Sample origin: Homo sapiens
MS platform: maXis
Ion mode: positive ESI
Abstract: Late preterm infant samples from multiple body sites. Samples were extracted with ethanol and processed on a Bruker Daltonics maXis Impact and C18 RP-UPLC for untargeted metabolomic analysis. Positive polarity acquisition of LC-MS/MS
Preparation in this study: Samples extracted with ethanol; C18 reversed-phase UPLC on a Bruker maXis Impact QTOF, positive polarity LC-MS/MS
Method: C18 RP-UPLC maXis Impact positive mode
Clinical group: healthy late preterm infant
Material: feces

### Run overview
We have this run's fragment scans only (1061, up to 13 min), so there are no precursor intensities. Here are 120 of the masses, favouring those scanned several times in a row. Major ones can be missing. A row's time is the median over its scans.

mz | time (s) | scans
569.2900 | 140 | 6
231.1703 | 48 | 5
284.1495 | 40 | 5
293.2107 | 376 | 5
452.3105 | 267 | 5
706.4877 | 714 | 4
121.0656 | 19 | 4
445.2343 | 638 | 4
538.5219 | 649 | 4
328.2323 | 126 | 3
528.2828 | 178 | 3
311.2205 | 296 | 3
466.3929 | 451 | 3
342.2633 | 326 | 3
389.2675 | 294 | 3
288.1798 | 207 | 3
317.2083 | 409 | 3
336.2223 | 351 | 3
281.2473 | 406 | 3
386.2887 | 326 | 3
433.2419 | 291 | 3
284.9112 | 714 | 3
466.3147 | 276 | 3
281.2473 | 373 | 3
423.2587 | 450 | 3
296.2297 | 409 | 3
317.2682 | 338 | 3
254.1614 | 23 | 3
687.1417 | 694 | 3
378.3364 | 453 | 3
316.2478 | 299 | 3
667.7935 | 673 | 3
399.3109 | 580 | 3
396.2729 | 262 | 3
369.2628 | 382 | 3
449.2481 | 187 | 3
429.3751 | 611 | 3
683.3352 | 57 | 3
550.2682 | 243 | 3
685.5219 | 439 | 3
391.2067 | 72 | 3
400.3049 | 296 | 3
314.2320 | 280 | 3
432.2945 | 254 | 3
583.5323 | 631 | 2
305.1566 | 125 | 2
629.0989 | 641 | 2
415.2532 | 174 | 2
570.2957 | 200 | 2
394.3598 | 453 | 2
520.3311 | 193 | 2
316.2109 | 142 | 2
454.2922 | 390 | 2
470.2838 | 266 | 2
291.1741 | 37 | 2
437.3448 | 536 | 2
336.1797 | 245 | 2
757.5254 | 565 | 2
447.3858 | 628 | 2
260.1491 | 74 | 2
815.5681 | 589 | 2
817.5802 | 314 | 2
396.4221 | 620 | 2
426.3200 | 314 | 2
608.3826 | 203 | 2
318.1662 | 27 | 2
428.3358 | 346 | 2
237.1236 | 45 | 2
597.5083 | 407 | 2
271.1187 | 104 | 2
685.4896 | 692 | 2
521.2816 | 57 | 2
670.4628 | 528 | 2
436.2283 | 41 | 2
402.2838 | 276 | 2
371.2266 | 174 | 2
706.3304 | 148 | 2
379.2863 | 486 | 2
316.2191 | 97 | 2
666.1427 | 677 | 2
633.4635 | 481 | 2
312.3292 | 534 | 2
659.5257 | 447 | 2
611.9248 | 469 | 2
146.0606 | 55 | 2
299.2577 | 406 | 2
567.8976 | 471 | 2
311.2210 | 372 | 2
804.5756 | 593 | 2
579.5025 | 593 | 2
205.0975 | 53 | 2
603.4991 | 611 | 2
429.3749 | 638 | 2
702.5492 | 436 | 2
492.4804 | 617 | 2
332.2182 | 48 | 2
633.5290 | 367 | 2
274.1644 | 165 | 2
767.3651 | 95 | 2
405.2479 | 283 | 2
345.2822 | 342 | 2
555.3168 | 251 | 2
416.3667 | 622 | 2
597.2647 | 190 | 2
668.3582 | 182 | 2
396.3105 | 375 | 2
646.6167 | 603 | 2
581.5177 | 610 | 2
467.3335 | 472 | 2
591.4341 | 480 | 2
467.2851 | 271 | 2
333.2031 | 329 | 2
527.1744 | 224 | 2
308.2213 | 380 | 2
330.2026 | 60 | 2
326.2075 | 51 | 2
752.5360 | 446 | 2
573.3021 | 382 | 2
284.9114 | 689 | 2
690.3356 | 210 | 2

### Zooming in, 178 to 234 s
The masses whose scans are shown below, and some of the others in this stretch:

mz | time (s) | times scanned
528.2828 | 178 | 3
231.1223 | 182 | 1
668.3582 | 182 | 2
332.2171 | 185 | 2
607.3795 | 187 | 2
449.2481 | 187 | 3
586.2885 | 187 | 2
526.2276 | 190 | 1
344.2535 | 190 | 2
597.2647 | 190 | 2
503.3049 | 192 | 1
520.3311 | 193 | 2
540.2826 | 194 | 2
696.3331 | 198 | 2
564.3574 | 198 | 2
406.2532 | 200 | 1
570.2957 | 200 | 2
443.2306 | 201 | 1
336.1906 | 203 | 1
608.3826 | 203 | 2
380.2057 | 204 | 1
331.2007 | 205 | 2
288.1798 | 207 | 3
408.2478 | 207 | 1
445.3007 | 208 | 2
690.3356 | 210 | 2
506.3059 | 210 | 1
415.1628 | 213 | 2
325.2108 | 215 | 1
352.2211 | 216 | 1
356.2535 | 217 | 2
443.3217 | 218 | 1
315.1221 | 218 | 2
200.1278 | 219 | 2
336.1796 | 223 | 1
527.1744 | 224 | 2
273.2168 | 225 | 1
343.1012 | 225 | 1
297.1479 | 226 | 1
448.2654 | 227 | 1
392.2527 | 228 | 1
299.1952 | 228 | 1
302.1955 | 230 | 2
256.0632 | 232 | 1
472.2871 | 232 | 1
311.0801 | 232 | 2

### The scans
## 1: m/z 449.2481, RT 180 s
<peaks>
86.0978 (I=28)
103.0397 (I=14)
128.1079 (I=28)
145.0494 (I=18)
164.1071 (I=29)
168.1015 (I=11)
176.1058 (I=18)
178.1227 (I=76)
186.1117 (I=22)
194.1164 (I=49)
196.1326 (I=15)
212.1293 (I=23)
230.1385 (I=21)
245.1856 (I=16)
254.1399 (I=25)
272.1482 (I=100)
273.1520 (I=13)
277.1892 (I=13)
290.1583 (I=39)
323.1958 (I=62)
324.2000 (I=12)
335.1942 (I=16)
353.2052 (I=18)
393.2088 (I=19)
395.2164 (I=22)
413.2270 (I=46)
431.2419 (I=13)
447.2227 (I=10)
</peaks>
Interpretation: Likely formula C20H36N2O9 ([M+H]+, ion C20H37N2O9+). Class: Carboxylic acids and derivatives.
Annotated peaks:
- m/z 86.0978 C5H12N+
- m/z 103.0397 C4H7O3+
- m/z 128.1079 C7H14NO+
- m/z 145.0494 C6H9O4+
- m/z 164.1071 C10H14NO+
- m/z 168.1015 C9H14NO2+
- m/z 178.1227 C11H16NO+
- m/z 186.1117 C9H16NO3+
- m/z 196.1326 C11H18NO2+
- m/z 212.1293 C11H18NO3+
- m/z 230.1385 C11H20NO4+
- m/z 245.1856 C12H25N2O3+
- m/z 254.1399 C13H20NO4+
- m/z 272.1482 C13H22NO5+
- m/z 323.1958 C17H27N2O4+
- m/z 413.2270 C20H33N2O7+ (2 H2O lost)
- m/z 431.2419 C20H35N2O8+ (H2O lost)

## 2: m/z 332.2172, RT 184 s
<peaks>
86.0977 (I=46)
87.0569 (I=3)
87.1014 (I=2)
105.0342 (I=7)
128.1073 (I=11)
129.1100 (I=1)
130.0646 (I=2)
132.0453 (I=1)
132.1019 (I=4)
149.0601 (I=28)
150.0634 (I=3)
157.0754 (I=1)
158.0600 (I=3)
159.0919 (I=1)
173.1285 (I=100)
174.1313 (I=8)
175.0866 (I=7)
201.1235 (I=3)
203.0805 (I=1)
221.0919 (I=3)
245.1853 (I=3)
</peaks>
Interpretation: Tentative composition C15H30N3O5+.
Annotated peaks:
- m/z 86.0977 C5H12N+
- m/z 105.0342 C7H5O+
- m/z 128.1073 C7H14NO+
- m/z 149.0601 C9H9O2+
- m/z 173.1285 C8H17N2O2+
- m/z 175.0866 C10H11N2O+
Ranked candidates for C15H29N3O5 [M+H]+:
- Ser-Leu-Leu, CC(C)CC(NC(=O)C(CC(C)C)NC(=O)C(N)CO)C(=O)O: 0.15
- Ser-Ile-Ile, CCC(C)C(NC(=O)C(NC(=O)C(N)CO)C(C)CC)C(=O)O: 0.04
- Thr-Val-Leu, CC(C)CC(NC(=O)C(NC(=O)C(N)C(C)O)C(C)C)C(=O)O: 0.04
- Ser-Ile-Leu, CCC(C)C(NC(=O)C(N)CO)C(=O)NC(CC(C)C)C(=O)O: 0.04
- Ser-Leu-Ile, CCC(C)C(NC(=O)C(CC(C)C)NC(=O)C(N)CO)C(=O)O: 0.03
- something else: 0.70

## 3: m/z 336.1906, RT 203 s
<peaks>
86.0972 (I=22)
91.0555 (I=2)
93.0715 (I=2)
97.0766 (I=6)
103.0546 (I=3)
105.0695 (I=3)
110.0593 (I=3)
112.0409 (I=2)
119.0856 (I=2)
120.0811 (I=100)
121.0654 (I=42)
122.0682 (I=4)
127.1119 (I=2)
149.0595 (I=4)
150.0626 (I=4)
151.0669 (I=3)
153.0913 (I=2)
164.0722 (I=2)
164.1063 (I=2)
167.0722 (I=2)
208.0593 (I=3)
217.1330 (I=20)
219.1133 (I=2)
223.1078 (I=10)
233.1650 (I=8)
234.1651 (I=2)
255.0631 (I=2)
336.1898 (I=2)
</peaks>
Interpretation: Likely formula C17H25N3O4 ([M+H]+, ion C17H26N3O4+). Class: Polypeptides.
Annotated peaks:
- m/z 86.0972 C5H12N+
- m/z 97.0766 C5H9N2+
- m/z 120.0811 C8H10N+
- m/z 121.0654 C8H9O+
- m/z 217.1330 C13H17N2O+
- m/z 223.1078 C11H15N2O3+
- m/z 233.1650 C14H21N2O+
- m/z 336.1898 precursor
Ranked candidates for C17H25N3O4 [M+H]+:
- Leu-Gly-Phe, CC(C)CC(N)C(=O)NCC(=O)NC(Cc1ccccc1)C(=O)O: 0.10
- Leu-Phe-Gly, CC(C)CC(N)C(=O)NC(Cc1ccccc1)C(=O)NCC(=O)O: 0.05
- Gly-Leu-Phe, CC(C)CC(NC(=O)CN)C(=O)NC(Cc1ccccc1)C(=O)O: 0.05
- something else: 0.80

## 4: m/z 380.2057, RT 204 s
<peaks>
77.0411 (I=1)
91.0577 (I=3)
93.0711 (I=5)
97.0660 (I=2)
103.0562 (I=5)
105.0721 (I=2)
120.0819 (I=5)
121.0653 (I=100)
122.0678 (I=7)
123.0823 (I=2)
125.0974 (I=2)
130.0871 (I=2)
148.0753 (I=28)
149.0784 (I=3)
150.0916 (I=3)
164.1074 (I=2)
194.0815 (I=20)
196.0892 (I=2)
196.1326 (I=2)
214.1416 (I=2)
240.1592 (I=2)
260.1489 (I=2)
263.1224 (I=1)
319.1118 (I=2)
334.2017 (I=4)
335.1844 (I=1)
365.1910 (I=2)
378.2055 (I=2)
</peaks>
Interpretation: Likely formula C20H29NO6 ([M+H]+, ion C20H30NO6+). Class: Carboxylic acids and derivatives.
Annotated peaks:
- m/z 93.0711 C7H9+
- m/z 120.0819 C8H10N+
- m/z 121.0653 C8H9O+
- m/z 148.0753 C9H10NO+
- m/z 194.0815 C10H12NO3+
- m/z 334.2017 C19H28NO4+ (CH2O2 lost)

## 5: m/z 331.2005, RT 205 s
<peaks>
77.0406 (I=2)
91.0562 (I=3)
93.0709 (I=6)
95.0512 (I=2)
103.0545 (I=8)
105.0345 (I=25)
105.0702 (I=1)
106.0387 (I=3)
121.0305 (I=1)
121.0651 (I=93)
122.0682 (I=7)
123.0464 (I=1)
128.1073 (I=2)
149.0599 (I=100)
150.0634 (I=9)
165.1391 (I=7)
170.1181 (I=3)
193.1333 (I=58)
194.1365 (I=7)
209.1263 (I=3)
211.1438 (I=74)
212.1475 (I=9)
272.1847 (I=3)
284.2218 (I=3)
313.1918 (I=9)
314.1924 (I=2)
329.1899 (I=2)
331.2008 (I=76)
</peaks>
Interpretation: Likely formula C19H26N2O3 ([M+H]+, ion C19H27N2O3+).
Annotated peaks:
- m/z 93.0709 C7H9+
- m/z 103.0545 C8H7+
- m/z 105.0345 C7H5O+
- m/z 121.0651 C8H9O+
- m/z 149.0599 C9H9O2+
- m/z 165.1391 C10H17N2+
- m/z 193.1333 C11H17N2O+
- m/z 211.1438 C11H19N2O2+
- m/z 313.1918 C19H25N2O2+ (H2O lost)
- m/z 331.2008 precursor

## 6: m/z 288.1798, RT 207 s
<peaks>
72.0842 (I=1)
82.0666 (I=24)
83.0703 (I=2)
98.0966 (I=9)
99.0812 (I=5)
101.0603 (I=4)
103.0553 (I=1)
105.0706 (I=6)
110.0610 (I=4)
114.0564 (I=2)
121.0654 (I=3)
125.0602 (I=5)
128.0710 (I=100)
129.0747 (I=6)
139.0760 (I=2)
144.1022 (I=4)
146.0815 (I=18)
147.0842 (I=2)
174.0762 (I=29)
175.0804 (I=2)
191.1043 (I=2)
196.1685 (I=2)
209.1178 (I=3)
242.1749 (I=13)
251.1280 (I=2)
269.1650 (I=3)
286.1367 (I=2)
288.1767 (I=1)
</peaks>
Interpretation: Likely formula C14H25NO5 ([M+H]+, ion C14H26NO5+). Class: Carboxylic acids and derivatives.
Annotated peaks:
- m/z 82.0666 C5H8N+
- m/z 98.0966 C6H12N+
- m/z 99.0812 C6H11O+
- m/z 101.0603 C5H9O2+
- m/z 105.0706 C8H9+
- m/z 110.0610 C6H8NO+
- m/z 125.0602 C7H9O2+
- m/z 128.0710 C6H10NO2+
- m/z 146.0815 C6H12NO3+
- m/z 174.0762 C7H12NO4+
- m/z 242.1749 C13H24NO3+ (CH2O2 lost)

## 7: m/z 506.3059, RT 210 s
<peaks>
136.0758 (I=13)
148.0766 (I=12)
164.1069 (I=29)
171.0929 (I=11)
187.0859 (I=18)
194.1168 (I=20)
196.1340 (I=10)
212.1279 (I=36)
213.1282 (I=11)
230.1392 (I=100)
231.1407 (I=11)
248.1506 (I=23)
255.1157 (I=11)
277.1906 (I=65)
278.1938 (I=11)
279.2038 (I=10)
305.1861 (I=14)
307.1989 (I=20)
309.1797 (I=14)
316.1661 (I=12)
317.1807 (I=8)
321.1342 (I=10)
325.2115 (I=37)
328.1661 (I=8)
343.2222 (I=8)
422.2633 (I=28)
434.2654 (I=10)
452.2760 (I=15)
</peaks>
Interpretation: Neutral losses: 3 H2O to 452.2760. No confident formula. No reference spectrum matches.

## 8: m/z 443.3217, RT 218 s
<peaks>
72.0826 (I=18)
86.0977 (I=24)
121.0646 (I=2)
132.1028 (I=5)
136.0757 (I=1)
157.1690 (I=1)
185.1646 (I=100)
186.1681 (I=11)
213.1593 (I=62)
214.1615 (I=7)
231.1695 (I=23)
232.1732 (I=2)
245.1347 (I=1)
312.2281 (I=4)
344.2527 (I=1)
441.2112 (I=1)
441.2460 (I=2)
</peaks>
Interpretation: Likely formula C22H42N4O5 ([M+H]+, ion C22H43N4O5+).
Annotated peaks:
- m/z 86.0977 C5H12N+
- m/z 132.1028 C6H14NO2+
- m/z 185.1646 C10H21N2O+
- m/z 213.1593 C11H21N2O2+
- m/z 231.1695 C11H23N2O3+

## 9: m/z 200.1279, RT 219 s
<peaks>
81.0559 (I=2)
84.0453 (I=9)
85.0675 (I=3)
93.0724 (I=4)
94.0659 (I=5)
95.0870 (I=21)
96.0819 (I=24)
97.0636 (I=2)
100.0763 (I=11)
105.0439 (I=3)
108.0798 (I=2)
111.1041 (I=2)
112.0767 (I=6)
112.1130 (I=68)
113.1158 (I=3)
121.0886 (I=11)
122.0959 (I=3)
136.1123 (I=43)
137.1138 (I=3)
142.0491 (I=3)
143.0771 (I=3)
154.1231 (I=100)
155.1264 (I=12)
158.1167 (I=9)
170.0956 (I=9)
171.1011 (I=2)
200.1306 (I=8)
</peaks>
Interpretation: Likely formula C10H17NO3 ([M+H]+, ion C10H18NO3+). Class: Carboxylic acids and derivatives.
Annotated peaks:
- m/z 84.0453 C4H6NO+
- m/z 94.0659 C6H8N+
- m/z 95.0870 C7H11+
- m/z 96.0819 C6H10N+
- m/z 100.0763 C5H10NO+
- m/z 112.0767 C6H10NO+ (C4H8O2 lost)
- m/z 112.1130 C7H14N+ (C3H4O3 lost)
- m/z 121.0886 C8H11N+•
- m/z 136.1123 C9H14N+ (CH2O2 + H2O lost)
- m/z 154.1231 C9H16NO+ (CH2O2 lost)
- m/z 200.1306 precursor
Ranked candidates for C10H17NO3 [M+H]+:
- 3-methyl-2-[[(Z)-4-oxopent-2-en-2-yl]amino]butanoic acid, CC(=O)C=C(C)NC(C(=O)O)C(C)C: 0.45
- something else: 0.55

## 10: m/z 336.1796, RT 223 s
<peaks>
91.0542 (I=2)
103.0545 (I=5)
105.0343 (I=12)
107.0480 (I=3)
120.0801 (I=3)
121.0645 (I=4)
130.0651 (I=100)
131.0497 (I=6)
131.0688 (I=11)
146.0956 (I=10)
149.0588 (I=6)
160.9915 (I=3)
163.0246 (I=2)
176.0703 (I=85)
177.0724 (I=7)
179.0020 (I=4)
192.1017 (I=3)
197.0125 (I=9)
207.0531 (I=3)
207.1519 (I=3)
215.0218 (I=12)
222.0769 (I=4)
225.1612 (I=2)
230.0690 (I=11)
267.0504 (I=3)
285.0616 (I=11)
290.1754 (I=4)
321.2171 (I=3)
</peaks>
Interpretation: Likely formula C18H25NO5 ([M+H]+, ion C18H26NO5+). Class: Carboxylic acids and derivatives.
Annotated peaks:
- m/z 103.0545 C8H7+
- m/z 105.0343 C7H5O+
- m/z 121.0645 C8H9O+
- m/z 130.0651 C9H8N+
- m/z 131.0497 C9H7O+
- m/z 176.0703 C10H10NO2+
- m/z 222.0769 C11H12NO4+
- m/z 290.1754 C17H24NO3+ (CH2O2 lost)
Ranked candidates for C18H25NO5 [M+H]+:
- CCCCCC(=O)CC(NC(Cc1ccccc1)C(=O)O)C(=O)O (in silico): 0.13
- something else: 0.87

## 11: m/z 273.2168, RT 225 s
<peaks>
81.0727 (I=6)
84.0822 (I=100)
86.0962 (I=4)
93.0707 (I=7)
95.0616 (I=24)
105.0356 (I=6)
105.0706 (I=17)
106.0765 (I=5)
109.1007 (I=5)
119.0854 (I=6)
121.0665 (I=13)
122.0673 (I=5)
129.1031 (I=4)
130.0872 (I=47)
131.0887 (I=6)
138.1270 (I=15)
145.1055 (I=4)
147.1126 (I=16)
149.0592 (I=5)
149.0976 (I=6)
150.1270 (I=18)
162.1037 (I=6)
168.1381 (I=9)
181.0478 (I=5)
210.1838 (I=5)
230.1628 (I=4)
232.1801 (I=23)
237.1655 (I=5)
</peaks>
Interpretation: [M+H]+ of C14H28N2O3; probably Lys-C8:0, CCCCCCCC(=O)NC(CCCCN)C(=O)O or a near isomer. Class: Carboxylic acids and derivatives.
Annotated peaks:
- m/z 84.0822 C5H10N+
- m/z 86.0962 C5H12N+
- m/z 93.0707 C7H9+
- m/z 95.0616 C5H7N2+
- m/z 105.0706 C8H9+
- m/z 109.1007 C8H13+
- m/z 119.0854 C9H11+
- m/z 129.1031 C6H13N2O+
- m/z 130.0872 C6H12NO2+
- m/z 138.1270 C9H16N+
- m/z 147.1126 C6H15N2O2+
- m/z 149.0592 C9H9O2+
- m/z 149.0976 C10H13O+
- m/z 150.1270 C10H16N+
- m/z 168.1381 C10H18NO+
Ranked candidates for C14H28N2O3 [M+H]+:
- Lys-C8:0, CCCCCCCC(=O)NC(CCCCN)C(=O)O: 0.35
- N(6)-(Octanoyl)lysine, CCCCCCCC(=O)NCCCCC(N)C(=O)O: 0.19
- CC(C)CCCCC(=O)NC(CCCCN)C(=O)O (in silico): 0.04
- something else: 0.42

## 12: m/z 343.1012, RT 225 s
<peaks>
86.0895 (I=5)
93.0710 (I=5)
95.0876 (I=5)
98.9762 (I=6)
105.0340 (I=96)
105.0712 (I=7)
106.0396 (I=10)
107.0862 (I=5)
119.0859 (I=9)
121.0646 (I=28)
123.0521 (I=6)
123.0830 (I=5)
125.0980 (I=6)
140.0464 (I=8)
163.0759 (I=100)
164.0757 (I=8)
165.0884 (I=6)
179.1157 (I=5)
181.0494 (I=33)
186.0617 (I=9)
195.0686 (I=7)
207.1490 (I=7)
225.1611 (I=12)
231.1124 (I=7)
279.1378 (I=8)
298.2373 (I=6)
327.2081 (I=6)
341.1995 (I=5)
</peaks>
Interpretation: Tentatively COc1cc(C(=O)OCC2OC(O)C(O)C(O)C2O)cc(OC)c1O or a related isomer (C15H20O10, [M+H-H2O]+). This scan alone may not settle the call.
Annotated peaks:
- m/z 93.0710 C7H9+
- m/z 105.0340 C7H5O+
- m/z 105.0712 C8H9+
- m/z 107.0862 C8H11+
- m/z 119.0859 C9H11+
- m/z 121.0646 C8H9O+
- m/z 163.0759 C10H11O2+
- m/z 181.0494 C9H9O4+
Ranked candidates for C15H20O10 [M+H-H2O]+:
- COc1cc(C(=O)OCC2OC(O)C(O)C(O)C2O)cc(OC)c1O: 0.24
- Benzoic acid + 1O, 2MeO, O-Hex, COc1cc(C(=O)OC2OC(CO)C(O)C(O)C2O)cc(OC)c1O: 0.07
- COc1cc(C(=O)OC2C(O)OC(CO)C(O)C2O)cc(OC)c1O: 0.04
- COc1cc(C(=O)OC2C(O)C(O)OC(CO)C2O)cc(OC)c1O (in silico): 0.03
- something else: 0.62

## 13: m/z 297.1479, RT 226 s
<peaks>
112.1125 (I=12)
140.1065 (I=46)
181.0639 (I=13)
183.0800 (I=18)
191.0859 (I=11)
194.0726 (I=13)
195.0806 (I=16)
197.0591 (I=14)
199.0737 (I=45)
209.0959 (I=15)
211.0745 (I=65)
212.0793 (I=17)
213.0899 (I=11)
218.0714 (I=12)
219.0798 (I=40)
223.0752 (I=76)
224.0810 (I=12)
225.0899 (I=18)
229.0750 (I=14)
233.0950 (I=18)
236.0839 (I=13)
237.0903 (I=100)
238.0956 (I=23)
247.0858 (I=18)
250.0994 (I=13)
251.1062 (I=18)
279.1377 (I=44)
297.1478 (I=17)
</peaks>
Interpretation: Likely formula C19H20O3 ([M+H]+, ion C19H21O3+).
Annotated peaks:
- m/z 183.0800 C13H11O+
- m/z 191.0859 C15H11+
- m/z 194.0726 C14H10O+•
- m/z 195.0806 C14H11O+
- m/z 197.0591 C13H9O2+
- m/z 209.0959 C15H13O+ (C4H8O2 lost)
- m/z 211.0745 C14H11O2+ (C5H10O lost)
- m/z 219.0798 C16H11O+
- m/z 223.0752 C15H11O2+ (C4H10O lost)
- m/z 236.0839 C16H12O2+•
- m/z 237.0903 C16H13O2+ (C3H8O lost)
- m/z 250.0994 C17H14O2+•
- m/z 251.1062 C17H15O2+ (C2H6O lost)
- m/z 279.1377 C19H19O2+ (H2O lost)
- m/z 297.1478 precursor

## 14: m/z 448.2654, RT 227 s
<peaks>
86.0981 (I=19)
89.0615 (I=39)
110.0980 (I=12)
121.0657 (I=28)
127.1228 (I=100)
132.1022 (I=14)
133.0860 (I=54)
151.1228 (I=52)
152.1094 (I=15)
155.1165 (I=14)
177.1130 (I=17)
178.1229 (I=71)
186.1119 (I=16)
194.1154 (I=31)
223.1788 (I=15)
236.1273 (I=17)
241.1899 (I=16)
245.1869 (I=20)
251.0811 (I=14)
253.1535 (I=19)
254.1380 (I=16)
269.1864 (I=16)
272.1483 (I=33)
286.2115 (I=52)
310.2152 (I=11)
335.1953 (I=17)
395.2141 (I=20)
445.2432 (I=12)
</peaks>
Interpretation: Neutral losses: C8H13NO5 to 245.1869. Low-mass fragments fit 127.1228 C7H15N2+, 121.0657 C8H9O+, 110.0980 C7H12N+. Tentative formulas, best first: C20H38N3O8+ 0.50. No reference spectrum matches.

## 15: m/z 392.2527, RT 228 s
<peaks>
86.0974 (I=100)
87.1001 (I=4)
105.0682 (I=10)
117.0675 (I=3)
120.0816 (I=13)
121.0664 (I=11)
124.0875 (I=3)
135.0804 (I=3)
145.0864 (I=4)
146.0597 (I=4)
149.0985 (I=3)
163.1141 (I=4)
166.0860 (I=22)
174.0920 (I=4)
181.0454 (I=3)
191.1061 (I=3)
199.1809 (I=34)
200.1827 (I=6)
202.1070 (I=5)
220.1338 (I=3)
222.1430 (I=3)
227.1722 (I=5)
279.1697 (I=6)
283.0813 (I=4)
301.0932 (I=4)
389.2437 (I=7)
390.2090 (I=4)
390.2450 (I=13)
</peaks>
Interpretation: Likely formula C21H33N3O4 ([M+H]+, ion C21H34N3O4+).
Annotated peaks:
- m/z 86.0974 C5H12N+
- m/z 120.0816 C8H10N+
- m/z 121.0664 C8H9O+
- m/z 146.0597 C9H8NO+
- m/z 166.0860 C9H12NO2+
- m/z 199.1809 C11H23N2O+
- m/z 202.1070 C9H16NO4+
- m/z 279.1697 C15H23N2O3+
Ranked candidates for C21H33N3O4 [M+H]+:
- Leu-Leu-Phe, CC(C)CC(N)C(=O)NC(CC(C)C)C(=O)NC(Cc1ccccc1)C(=O)O: 0.22
- Ile-Leu-Phe, CCC(C)C(N)C(=O)NC(CC(C)C)C(=O)NC(Cc1ccccc1)C(=O)O: 0.10
- Leu-Ile-Phe, CCC(C)C(NC(=O)C(N)CC(C)C)C(=O)NC(Cc1ccccc1)C(=O)O: 0.07
- CCCCC(N)C(=O)NC(CC(C)C)C(=O)NC(Cc1ccccc1)C(=O)O: 0.06
- Ile-Ile-Phe, CCC(C)C(N)C(=O)NC(C(=O)NC(Cc1ccccc1)C(=O)O)C(C)CC: 0.05
- something else: 0.50

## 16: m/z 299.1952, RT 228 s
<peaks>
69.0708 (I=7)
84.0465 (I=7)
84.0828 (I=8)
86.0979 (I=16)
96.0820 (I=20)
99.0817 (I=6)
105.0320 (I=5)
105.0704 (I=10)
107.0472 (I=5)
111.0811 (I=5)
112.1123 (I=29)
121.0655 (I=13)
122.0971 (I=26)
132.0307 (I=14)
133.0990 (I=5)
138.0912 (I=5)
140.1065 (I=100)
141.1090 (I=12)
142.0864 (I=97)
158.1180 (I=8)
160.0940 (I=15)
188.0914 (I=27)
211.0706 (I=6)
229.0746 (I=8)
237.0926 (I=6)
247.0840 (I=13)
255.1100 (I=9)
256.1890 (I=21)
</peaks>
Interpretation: Tentative composition C15H27N2O4+.
Annotated peaks:
- m/z 69.0708 C5H9+
- m/z 86.0979 C5H12N+
- m/z 96.0820 C6H10N+
- m/z 99.0817 C6H11O+
- m/z 105.0704 C8H9+
- m/z 111.0811 C7H11O+
- m/z 112.1123 C7H14N+
- m/z 121.0655 C8H9O+
- m/z 122.0971 C8H12N+
- m/z 132.0307 C4H6NO4+
- m/z 138.0912 C8H12NO+
- m/z 140.1065 C8H14NO+
- m/z 142.0864 C7H12NO2+
- m/z 158.1180 C8H16NO2+
- m/z 188.0914 C8H14NO4+

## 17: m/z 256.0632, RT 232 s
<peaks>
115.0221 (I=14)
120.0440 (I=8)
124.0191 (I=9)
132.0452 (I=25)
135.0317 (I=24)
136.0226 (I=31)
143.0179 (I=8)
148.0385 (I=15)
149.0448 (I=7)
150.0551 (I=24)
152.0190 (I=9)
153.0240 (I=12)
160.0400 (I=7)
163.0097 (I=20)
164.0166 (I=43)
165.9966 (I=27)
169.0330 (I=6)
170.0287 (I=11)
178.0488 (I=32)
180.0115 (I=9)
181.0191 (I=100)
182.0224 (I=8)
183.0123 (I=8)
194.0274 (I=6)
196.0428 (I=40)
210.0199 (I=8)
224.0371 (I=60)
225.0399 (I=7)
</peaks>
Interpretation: Neutral losses: CH4O to 224.0371, C2H4O2 to 196.0428. Tentative formulas, best first: C11H14NO4S+ 0.69. If right, neutral C11H13NO4S, [M+H]+. If C11H14NO4S+: peaks explained: 224.0371 C10H10NO3S+, 196.0428 C9H10NO2S+, 194.0274 C9H8NO2S+, 183.0123 C8H7O3S+, 180.0115 C8H6NO2S+, 170.0287 C7H8NO2S+, 169.0330 C8H9O2S+, 165.9966 C7H4NO2S+, 164.0166 C8H6NOS+, 160.0400 C9H6NO2+, 150.0551 C8H8NO2+, 136.0226 C7H6NS+, 132.0452 C8H6NO+, 120.0440 C7H6NO+, 115.0221 C5H7OS+. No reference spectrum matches.

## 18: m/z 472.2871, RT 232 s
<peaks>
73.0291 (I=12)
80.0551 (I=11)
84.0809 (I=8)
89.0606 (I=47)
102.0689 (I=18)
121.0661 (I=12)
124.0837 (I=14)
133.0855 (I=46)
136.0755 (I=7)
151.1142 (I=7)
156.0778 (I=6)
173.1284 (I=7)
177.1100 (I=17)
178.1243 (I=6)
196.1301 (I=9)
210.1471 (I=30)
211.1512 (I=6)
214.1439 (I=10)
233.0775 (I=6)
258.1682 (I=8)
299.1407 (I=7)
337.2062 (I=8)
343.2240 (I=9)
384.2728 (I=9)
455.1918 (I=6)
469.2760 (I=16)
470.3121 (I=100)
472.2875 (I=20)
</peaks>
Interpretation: Tentative composition C24H42NO8+. This scan alone may not settle the call.

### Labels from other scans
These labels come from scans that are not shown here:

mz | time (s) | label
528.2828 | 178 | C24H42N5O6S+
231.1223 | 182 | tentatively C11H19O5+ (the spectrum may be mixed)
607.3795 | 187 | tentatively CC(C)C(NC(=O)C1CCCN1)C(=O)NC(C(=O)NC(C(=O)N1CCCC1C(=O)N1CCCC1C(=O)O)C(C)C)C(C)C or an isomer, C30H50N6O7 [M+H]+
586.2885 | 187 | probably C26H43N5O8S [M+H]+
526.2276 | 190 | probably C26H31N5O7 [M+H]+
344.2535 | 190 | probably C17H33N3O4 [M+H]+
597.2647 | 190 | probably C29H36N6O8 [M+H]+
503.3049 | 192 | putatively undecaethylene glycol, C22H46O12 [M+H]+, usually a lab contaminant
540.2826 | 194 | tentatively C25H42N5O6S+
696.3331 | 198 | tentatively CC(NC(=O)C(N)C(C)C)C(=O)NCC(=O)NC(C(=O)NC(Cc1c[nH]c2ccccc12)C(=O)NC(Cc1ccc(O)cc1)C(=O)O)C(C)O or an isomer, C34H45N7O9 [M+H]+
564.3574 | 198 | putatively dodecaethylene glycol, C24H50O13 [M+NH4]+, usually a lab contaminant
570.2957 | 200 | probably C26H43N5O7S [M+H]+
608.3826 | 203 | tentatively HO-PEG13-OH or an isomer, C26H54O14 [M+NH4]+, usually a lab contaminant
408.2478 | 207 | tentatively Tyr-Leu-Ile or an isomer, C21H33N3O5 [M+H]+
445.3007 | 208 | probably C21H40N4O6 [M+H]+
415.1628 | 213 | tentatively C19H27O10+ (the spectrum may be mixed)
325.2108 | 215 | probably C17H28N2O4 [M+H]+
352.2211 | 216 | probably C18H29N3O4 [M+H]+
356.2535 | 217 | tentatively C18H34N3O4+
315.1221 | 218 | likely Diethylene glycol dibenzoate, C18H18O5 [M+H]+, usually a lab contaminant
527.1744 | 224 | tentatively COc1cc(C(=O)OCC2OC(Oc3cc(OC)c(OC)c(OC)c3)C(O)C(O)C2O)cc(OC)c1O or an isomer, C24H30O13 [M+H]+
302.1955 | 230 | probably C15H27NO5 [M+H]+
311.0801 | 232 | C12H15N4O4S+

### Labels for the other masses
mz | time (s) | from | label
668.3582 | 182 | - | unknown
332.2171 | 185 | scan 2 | tentatively C15H30N3O5+
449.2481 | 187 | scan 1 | probably C20H36N2O9 [M+H]+
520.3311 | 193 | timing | probably [M+NH4]+ of the molecule that gives 503.3049 (putatively undecaethylene glycol), usually a lab contaminant
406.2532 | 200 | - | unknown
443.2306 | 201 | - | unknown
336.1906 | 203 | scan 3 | probably C17H25N3O4 [M+H]+
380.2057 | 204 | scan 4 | probably C20H29NO6 [M+H]+
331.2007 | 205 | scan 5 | probably C19H26N2O3 [M+H]+
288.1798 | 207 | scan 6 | probably C14H25NO5 [M+H]+
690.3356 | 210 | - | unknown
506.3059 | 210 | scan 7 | unknown
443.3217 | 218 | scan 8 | probably C22H42N4O5 [M+H]+
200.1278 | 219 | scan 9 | probably C10H17NO3 [M+H]+
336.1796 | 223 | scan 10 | probably C18H25NO5 [M+H]+
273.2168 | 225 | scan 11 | likely Lys-C8:0 or an isomer, C14H28N2O3 [M+H]+
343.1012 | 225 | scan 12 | tentatively COc1cc(C(=O)OCC2OC(O)C(O)C(O)C2O)cc(OC)c1O or an isomer, C15H20O10 [M+H-H2O]+
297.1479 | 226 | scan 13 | probably C19H20O3 [M+H]+
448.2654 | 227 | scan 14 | unknown
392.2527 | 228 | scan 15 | probably C21H33N3O4 [M+H]+
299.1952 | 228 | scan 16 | tentatively C15H27N2O4+
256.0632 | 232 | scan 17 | unknown
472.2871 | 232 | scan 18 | tentatively C24H42NO8+

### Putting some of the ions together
- At 192 s, 2 masses probably come from one molecule, putatively undecaethylene glycol (C22H46O12), usually a lab contaminant: 503.3049 [M+H]+ and 520.3311 [M+NH4]+.